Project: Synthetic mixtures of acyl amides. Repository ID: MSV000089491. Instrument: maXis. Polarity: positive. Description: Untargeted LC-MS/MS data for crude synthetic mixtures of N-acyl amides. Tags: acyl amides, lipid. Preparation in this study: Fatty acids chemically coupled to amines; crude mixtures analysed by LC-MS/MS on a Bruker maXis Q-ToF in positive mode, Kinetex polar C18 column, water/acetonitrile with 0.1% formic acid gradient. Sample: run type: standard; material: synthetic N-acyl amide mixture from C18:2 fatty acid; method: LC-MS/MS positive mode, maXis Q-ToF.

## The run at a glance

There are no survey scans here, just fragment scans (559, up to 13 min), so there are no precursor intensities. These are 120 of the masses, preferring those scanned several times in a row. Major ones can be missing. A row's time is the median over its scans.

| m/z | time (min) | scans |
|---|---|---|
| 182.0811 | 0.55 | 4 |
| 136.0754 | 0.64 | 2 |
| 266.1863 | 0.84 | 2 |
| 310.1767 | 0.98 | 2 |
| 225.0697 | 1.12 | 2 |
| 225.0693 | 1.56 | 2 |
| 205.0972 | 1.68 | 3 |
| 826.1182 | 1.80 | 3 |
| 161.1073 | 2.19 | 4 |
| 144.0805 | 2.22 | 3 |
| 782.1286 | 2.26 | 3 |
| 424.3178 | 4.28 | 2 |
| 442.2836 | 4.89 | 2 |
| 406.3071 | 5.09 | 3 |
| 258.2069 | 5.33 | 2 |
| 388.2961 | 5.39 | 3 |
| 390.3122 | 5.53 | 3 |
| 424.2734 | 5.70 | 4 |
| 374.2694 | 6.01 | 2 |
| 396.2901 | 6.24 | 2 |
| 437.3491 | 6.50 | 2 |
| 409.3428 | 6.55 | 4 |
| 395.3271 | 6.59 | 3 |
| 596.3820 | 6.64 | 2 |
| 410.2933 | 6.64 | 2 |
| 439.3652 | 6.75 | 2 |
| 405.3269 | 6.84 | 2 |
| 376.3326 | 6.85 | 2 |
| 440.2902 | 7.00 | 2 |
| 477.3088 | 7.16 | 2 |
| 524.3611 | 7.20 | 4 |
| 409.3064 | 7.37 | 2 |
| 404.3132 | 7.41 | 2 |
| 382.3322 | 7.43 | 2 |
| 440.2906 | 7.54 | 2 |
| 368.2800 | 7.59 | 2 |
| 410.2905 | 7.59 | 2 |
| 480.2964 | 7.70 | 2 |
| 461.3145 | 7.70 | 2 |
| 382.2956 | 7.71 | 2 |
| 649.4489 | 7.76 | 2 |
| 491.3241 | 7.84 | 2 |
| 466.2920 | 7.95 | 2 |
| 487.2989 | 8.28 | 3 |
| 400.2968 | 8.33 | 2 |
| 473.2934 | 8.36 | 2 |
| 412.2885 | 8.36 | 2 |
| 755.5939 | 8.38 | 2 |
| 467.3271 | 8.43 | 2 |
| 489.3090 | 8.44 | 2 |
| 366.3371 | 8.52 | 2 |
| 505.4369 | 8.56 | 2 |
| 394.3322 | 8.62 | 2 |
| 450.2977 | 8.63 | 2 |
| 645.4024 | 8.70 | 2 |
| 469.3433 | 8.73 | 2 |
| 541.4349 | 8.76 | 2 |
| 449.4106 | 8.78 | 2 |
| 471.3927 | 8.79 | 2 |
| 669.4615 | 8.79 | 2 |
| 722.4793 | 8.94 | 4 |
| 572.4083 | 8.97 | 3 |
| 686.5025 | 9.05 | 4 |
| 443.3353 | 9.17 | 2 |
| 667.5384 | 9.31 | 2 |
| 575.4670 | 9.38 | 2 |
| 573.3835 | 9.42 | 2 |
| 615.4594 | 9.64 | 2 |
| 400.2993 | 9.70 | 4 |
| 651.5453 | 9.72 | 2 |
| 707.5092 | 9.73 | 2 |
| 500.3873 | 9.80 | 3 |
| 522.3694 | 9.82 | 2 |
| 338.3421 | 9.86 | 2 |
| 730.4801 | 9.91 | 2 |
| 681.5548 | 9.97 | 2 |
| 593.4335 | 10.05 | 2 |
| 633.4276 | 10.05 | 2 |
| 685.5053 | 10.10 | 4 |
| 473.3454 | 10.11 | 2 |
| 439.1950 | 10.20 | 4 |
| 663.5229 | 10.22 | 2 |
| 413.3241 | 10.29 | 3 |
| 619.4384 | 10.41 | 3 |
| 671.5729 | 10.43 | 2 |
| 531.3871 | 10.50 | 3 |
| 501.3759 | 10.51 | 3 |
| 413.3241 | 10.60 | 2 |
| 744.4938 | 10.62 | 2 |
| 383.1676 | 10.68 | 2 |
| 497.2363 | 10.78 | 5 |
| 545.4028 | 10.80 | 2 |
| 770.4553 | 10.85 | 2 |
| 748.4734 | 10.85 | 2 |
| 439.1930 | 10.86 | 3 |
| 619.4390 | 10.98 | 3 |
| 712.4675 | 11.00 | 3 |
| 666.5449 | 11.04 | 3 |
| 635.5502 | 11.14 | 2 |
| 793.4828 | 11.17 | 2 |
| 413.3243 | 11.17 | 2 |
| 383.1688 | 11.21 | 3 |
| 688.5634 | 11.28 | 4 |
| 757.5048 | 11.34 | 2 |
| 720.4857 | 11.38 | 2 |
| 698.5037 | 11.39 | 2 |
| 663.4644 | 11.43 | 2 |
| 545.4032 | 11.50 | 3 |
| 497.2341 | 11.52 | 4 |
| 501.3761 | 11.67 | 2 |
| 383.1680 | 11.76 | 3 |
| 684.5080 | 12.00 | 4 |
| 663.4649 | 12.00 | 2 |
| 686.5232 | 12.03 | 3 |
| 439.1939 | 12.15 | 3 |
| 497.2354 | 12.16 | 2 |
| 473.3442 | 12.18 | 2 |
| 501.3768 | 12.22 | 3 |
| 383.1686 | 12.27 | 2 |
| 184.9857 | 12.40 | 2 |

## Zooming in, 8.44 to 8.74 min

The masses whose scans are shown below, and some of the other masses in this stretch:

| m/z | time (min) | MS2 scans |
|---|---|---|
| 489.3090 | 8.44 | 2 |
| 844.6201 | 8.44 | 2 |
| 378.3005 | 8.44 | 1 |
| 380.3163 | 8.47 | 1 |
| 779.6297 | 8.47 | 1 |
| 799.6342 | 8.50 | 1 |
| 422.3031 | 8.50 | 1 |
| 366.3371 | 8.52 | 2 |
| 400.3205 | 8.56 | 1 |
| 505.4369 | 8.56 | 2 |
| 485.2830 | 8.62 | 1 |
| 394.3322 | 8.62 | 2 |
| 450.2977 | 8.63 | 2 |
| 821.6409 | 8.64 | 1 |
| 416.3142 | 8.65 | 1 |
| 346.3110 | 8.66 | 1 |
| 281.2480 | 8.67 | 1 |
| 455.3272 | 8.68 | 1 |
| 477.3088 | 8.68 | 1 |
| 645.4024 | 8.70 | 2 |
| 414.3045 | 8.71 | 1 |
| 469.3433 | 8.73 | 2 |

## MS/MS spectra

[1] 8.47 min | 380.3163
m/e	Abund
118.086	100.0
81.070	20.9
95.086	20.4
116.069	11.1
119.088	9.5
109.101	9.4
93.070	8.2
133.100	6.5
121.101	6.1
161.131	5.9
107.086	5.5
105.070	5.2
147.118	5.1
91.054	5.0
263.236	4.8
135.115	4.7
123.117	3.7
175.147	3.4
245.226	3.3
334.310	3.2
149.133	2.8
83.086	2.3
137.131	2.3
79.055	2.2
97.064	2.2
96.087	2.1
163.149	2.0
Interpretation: A weak lead: FA 18:2 amide of norvaline, C23H41NO3, [M+H]+. Confidence 0.56.
Assigned peaks: 81.070: C6H9+ | 91.054: C7H7+ | 93.070: C7H9+ | 95.086: C7H11+ | 105.070: C8H9+ | 107.086: C8H11+ | 109.101: C8H13+ | 116.069: C5H10NO2+ | 118.086: C5H12NO2+ | 121.101: C9H13+ | 263.236: C18H31O+ (C5H11NO2 lost)

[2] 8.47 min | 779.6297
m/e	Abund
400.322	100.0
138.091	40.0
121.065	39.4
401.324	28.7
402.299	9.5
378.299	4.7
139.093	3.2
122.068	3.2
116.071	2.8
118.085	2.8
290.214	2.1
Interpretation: By mass alone: 138.091 C8H12NO+, 121.065 C8H9O+.

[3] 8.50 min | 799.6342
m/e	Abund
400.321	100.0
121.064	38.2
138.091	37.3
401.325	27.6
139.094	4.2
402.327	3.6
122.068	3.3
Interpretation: The ion at 400.321 would be the monomer if this is a proton-bound dimer. By mass alone: 138.091 C8H12NO+, 121.064 C8H9O+.

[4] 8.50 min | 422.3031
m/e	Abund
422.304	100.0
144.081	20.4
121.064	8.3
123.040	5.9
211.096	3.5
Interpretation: Tentative composition C26H41NNaO2+. This ion alone may not settle the call. Confidence 0.78.
Assigned peaks: 121.064: C8H9O+ | 144.081: C10H10N+ | 211.096: C12H14NNaO+• | 422.304: C26H41NNaO2+ precursor

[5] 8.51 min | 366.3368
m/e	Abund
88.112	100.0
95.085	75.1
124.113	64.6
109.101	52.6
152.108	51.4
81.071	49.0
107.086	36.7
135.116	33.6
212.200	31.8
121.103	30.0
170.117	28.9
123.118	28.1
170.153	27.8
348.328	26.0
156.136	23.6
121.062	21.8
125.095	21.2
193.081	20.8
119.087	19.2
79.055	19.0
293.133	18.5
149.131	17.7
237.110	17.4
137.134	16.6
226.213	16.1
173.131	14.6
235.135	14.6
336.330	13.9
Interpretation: Composition C23H44NO2+; not identified further.

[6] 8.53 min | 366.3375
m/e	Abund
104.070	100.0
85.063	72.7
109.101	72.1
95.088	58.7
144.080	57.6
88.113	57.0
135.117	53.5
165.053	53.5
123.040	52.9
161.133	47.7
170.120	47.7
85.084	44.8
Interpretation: Tentative composition C23H44NO2+.

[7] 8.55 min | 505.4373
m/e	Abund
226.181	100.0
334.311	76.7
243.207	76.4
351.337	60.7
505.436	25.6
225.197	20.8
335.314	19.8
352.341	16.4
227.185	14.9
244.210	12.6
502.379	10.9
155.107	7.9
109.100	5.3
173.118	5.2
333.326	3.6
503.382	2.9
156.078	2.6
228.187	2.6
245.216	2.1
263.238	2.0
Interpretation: Tentative formulas, best first: C31H57N2O3+, score 0.68. The first would be C31H56N2O3 as [M+H]+. Assuming C31H57N2O3+: fragments: 351.337 C22H43N2O+, 334.311 C22H40NO+, 243.207 C13H27N2O2+, 226.181 C13H24NO2+, 155.107 C9H15O2+.

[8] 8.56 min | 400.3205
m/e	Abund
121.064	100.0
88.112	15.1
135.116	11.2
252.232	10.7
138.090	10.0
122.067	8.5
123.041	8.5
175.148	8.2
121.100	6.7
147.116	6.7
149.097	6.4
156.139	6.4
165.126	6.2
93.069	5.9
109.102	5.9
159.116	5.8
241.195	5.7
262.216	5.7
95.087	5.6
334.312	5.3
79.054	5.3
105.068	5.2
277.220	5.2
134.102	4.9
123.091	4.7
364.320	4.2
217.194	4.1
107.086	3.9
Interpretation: Ion C26H42NO2+, likely [M+H]+ of C26H41NO2; structure open. Confidence 0.76.
Assigned peaks: 79.054: C6H7+ | 88.112: C5H14N+ | 93.069: C7H9+ | 109.102: C8H13+ | 121.064: C8H9O+ | 121.100: C9H13+ | 135.116: C10H15+ | 138.090: C8H12NO+ | 156.139: C9H18NO+ | 159.116: C12H15+ | 165.126: C11H17O+ | 175.148: C13H19+ | 217.194: C16H25+ (C10H17NO2 lost) | 241.195: C18H25+ (C8H17NO2 lost) | 252.232: C16H30NO+ (C10H12O lost) | 262.216: C17H28NO+ (C9H14O lost)

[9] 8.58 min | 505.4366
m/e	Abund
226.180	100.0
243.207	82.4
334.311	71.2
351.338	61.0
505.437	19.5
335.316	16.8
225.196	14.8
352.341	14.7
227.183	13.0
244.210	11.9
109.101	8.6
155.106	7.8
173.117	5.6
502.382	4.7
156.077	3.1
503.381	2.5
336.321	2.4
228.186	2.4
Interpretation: Tentative formulas, best first: C31H57N2O3+, score 0.76. The first would be C31H56N2O3 as [M+H]+. Assuming C31H57N2O3+: fragments: 351.338 C22H43N2O+, 334.311 C22H40NO+, 243.207 C13H27N2O2+, 226.180 C13H24NO2+, 225.196 C13H25N2O+, 173.117 C9H17O3+, 155.106 C9H15O2+, 109.101 C8H13+.

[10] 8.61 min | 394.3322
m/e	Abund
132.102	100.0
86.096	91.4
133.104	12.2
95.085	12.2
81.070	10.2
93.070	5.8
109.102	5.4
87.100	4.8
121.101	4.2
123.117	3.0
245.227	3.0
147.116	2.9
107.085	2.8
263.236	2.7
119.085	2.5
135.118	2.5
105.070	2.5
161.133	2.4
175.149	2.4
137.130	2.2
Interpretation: A weak lead: FA 18:2 amide of leucine, C24H43NO3, [M+H]+. Confidence 0.64.
Assigned peaks: 81.070: C6H9+ | 86.096: C5H12N+ | 93.070: C7H9+ | 95.085: C7H11+ | 109.102: C8H13+ | 121.101: C9H13+ | 132.102: C6H14NO2+

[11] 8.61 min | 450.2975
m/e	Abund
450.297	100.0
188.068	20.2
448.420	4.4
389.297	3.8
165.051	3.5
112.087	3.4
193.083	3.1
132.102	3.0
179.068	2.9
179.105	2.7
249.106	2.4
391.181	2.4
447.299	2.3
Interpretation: By mass alone: 132.102 C6H14NO2+, 112.087 C5H10N3+.

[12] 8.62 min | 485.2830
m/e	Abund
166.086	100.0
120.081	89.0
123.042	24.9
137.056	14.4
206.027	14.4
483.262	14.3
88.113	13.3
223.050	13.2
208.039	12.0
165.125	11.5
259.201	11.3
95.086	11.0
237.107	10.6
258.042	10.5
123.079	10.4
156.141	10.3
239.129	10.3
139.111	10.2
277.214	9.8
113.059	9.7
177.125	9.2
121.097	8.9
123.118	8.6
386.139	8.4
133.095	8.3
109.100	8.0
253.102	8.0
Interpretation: By mass alone: 121.097 C4H13N2O2+, 120.081 C8H10N+.

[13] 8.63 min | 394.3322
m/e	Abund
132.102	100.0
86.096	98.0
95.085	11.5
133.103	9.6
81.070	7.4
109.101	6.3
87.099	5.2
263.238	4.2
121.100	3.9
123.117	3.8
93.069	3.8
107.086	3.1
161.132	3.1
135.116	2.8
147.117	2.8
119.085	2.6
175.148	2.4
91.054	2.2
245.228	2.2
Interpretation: A weak lead: FA 18:2 amide of leucine, C24H43NO3, [M+H]+. Confidence 0.64.
Assigned peaks: 81.070: C6H9+ | 86.096: C5H12N+ | 95.085: C7H11+ | 109.101: C8H13+ | 132.102: C6H14NO2+

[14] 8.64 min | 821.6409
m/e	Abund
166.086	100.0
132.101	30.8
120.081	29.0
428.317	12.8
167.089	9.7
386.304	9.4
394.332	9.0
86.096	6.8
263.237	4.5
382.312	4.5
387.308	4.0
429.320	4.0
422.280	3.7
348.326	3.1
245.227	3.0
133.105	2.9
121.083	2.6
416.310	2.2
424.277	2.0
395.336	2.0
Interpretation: By mass alone: 120.081 C8H10N+, 86.096 C5H12N+.

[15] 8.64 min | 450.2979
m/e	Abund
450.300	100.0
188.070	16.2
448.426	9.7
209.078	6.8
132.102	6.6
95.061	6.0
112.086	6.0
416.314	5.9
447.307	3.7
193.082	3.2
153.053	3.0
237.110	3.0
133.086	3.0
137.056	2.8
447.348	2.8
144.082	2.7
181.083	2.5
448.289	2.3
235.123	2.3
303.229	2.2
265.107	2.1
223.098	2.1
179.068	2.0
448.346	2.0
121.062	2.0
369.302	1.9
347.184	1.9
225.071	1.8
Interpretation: By mass alone: 133.086 C6H13O3+, 132.102 C6H14NO2+, 112.086 C5H10N3+, 95.061 C5H7N2+.

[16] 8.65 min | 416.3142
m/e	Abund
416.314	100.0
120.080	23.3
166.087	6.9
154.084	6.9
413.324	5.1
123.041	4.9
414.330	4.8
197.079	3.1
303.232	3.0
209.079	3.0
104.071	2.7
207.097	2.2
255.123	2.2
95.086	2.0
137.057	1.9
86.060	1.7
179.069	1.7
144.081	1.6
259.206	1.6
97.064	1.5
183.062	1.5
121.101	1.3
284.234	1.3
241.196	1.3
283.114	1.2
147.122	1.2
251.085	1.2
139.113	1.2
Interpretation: Elutes with scan 10, and together they fit one molecule, C24H43NO3, as [M+H]+ there and [M+Na]+ here. Probably FA 18:2 amide of leucine, C24H43NO3, as [M+Na]+. Confidence 0.76.
Assigned peaks: 86.060: C4H8NO+ | 95.086: C7H11+ | 97.064: C6H9O+ | 104.071: C4H10NO2+ | 120.080: C8H10N+ | 121.101: C9H13+ | 123.041: C5H8NaO2+ | 137.057: C6H10NaO2+ | 144.081: C10H10N+ | 154.084: C6H13NNaO2+ | 166.087: C9H12NO2+ | 259.206: C18H27O+ | 284.234: C18H31NNa+ (C6H12O3 lost) | 303.232: C20H31O2+ | 416.314: C24H43NNaO3+ precursor

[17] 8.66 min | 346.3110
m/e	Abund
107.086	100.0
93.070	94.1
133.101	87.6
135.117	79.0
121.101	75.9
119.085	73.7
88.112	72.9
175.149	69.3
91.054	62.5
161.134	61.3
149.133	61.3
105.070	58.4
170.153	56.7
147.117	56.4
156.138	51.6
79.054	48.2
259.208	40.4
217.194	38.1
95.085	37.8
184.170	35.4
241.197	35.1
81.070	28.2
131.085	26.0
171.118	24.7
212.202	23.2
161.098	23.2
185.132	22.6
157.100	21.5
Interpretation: [M+H]+ of C23H39NO; a weak lead is N-pentyloctadeca-6,9,12,15-tetraenamide, CCC=CCC=CCC=CCC=CCCCCC(=O)NCCCCC or something close to it. Confidence 0.62.
Assigned peaks: 79.054: C6H7+ | 81.070: C6H9+ | 88.112: C5H14N+ | 91.054: C7H7+ | 93.070: C7H9+ | 95.085: C7H11+ | 105.070: C8H9+ | 107.086: C8H11+ | 119.085: C9H11+ | 121.101: C9H13+ | 131.085: C10H11+ | 133.101: C10H13+ | 135.117: C10H15+ | 147.117: C11H15+ (C12H25NO lost) | 149.133: C11H17+ (C12H23NO lost) | 156.138: C9H18NO+ (C14H22 lost) | 170.153: C10H20NO+ (C13H20 lost) | 175.149: C13H19+ (C10H21NO lost) | 184.170: C11H22NO+ (C12H18 lost) | 185.132: C14H17+ | 217.194: C16H25+ (C7H15NO lost)

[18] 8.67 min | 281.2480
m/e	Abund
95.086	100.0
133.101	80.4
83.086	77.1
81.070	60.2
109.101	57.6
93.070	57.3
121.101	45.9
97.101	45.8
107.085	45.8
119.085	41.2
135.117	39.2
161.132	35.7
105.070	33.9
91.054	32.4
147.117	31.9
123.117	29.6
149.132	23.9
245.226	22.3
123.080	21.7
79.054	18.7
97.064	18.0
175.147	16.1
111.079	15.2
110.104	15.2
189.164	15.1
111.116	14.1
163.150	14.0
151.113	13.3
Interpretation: A weak lead: FA 18:1;O, C18H34O3, [M+H-H2O]+. Confidence 0.55.
Assigned peaks: 79.054: C6H7+ | 81.070: C6H9+ | 83.086: C6H11+ (C12H22O2 lost) | 91.054: C7H7+ | 93.070: C7H9+ (C11H24O2 lost) | 95.086: C7H11+ (C11H22O2 lost) | 97.064: C6H9O+ (C12H24O lost) | 97.101: C7H13+ (C11H20O2 lost) | 105.070: C8H9+ | 107.085: C8H11+ (C10H22O2 lost) | 109.101: C8H13+ (C10H20O2 lost) | 111.116: C8H15+ (C10H18O2 lost) | 119.085: C9H11+ | 121.101: C9H13+ (C9H20O2 lost) | 123.080: C8H11O+ (C10H22O lost) | 123.117: C9H15+ (C9H18O2 lost) | 133.101: C10H13+ | 135.117: C10H15+ (C8H18O2 lost) | 147.117: C11H15+ | 149.132: C11H17+ (C7H16O2 lost) | 245.226: C18H29+ (2 H2O lost)

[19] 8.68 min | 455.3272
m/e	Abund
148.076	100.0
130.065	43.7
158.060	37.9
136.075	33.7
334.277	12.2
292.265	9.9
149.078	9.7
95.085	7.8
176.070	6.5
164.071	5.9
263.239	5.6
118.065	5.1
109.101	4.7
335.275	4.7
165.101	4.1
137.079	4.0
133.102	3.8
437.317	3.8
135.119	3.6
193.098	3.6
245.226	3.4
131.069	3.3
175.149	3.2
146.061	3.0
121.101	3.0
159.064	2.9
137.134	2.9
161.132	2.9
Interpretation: Tentative composition C28H43N2O3+. Confidence 0.74.
Assigned peaks: 95.085: C7H11+ | 109.101: C8H13+ | 118.065: C8H8N+ | 130.065: C9H8N+ | 136.075: C8H10NO+ | 148.076: C9H10NO+ | 158.060: C10H8NO+ | 164.071: C9H10NO2+ | 165.101: C9H13N2O+ | 176.070: C10H10NO2+

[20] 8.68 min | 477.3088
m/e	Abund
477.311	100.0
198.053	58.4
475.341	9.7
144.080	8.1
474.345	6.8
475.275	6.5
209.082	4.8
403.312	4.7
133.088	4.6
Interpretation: Tentative composition C28H42N2NaO3+. This ion alone may not settle the call. Confidence 0.73.
Assigned peaks: 144.080: C10H10N+ | 198.053: C10H9NNaO2+ | 403.312: C28H39N2+ | 477.311: C28H42N2NaO3+ precursor

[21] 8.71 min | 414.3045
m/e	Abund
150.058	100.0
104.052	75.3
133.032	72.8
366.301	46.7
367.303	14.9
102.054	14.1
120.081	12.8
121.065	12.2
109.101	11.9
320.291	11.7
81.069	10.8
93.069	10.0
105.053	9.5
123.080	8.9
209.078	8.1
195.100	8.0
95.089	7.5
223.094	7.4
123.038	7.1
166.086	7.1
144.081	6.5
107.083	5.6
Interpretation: Tentative: FA 18:1 amide of methionine (C23H43NO3S, [M+H]+). Compound class: N-acyl amide.
Assigned peaks: 93.069: C7H9+ | 102.054: C4H8NO2+ | 104.052: C4H10NS+ | 109.101: C8H13+ | 120.081: C8H10N+ | 133.032: C5H9O2S+ | 150.058: C5H12NO2S+ | 366.301: C22H40NO3+ (CH4S lost)

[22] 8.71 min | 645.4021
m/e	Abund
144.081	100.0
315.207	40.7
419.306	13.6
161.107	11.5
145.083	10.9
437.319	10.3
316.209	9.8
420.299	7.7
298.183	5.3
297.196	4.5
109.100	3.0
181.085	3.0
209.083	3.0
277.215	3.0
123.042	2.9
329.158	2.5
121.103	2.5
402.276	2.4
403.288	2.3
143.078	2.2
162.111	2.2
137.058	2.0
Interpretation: By mass alone: 161.107 C10H13N2+, 144.081 C10H10N+.

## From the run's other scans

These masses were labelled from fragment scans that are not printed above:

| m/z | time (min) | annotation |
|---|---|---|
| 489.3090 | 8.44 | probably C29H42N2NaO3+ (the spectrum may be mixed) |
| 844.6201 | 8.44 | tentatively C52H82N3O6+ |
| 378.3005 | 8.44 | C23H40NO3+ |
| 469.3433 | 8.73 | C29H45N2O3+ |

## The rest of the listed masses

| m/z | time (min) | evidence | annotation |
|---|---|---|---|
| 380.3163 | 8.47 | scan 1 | tentatively FA 18:2 amide of norvaline, C23H41NO3 [M+H]+ |
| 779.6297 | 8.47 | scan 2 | not assigned |
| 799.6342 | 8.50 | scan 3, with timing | probably [2M+H]+ of the molecule that gives 400.3205 (C26H41NO2) |
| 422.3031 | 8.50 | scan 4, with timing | probably [M+Na]+ of the molecule that gives 400.3205 (C26H41NO2) |
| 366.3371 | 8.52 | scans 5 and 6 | probably C23H44NO2+ |
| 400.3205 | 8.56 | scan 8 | probably C26H41NO2 [M+H]+ |
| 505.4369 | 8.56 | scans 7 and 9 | not assigned |
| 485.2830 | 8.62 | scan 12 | not assigned |
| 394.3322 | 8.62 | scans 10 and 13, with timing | probably [M+H]+ of the molecule that gives 416.3142 (likely FA 18:2 amide of leucine) |
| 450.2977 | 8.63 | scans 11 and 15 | not assigned |
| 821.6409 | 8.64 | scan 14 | not assigned |
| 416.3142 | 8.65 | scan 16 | likely FA 18:2 amide of leucine, C24H43NO3 [M+Na]+ |
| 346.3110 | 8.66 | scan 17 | tentatively N-pentyloctadeca-6,9,12,15-tetraenamide or an isomer, C23H39NO [M+H]+ |
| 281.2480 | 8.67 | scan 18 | tentatively FA 18:1;O, C18H34O3 [M+H-H2O]+ |
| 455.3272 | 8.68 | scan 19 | tentatively C28H43N2O3+ |
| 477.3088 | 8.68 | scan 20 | tentatively C28H42N2NaO3+ |
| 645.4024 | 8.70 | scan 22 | not assigned |
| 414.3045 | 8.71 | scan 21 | tentatively FA 18:1 amide of methionine or an isomer, C23H43NO3S [M+H]+ |

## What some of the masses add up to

- At 8.56 min, 3 masses probably come from one molecule, C26H41NO2: 400.3205 [M+H]+, 422.3031 [M+Na]+ and 799.6342 [2M+H]+.
- At 8.65 min, 2 masses probably come from one molecule, likely FA 18:2 amide of leucine (C24H43NO3): 416.3142 [M+Na]+ and 394.3322 [M+H]+.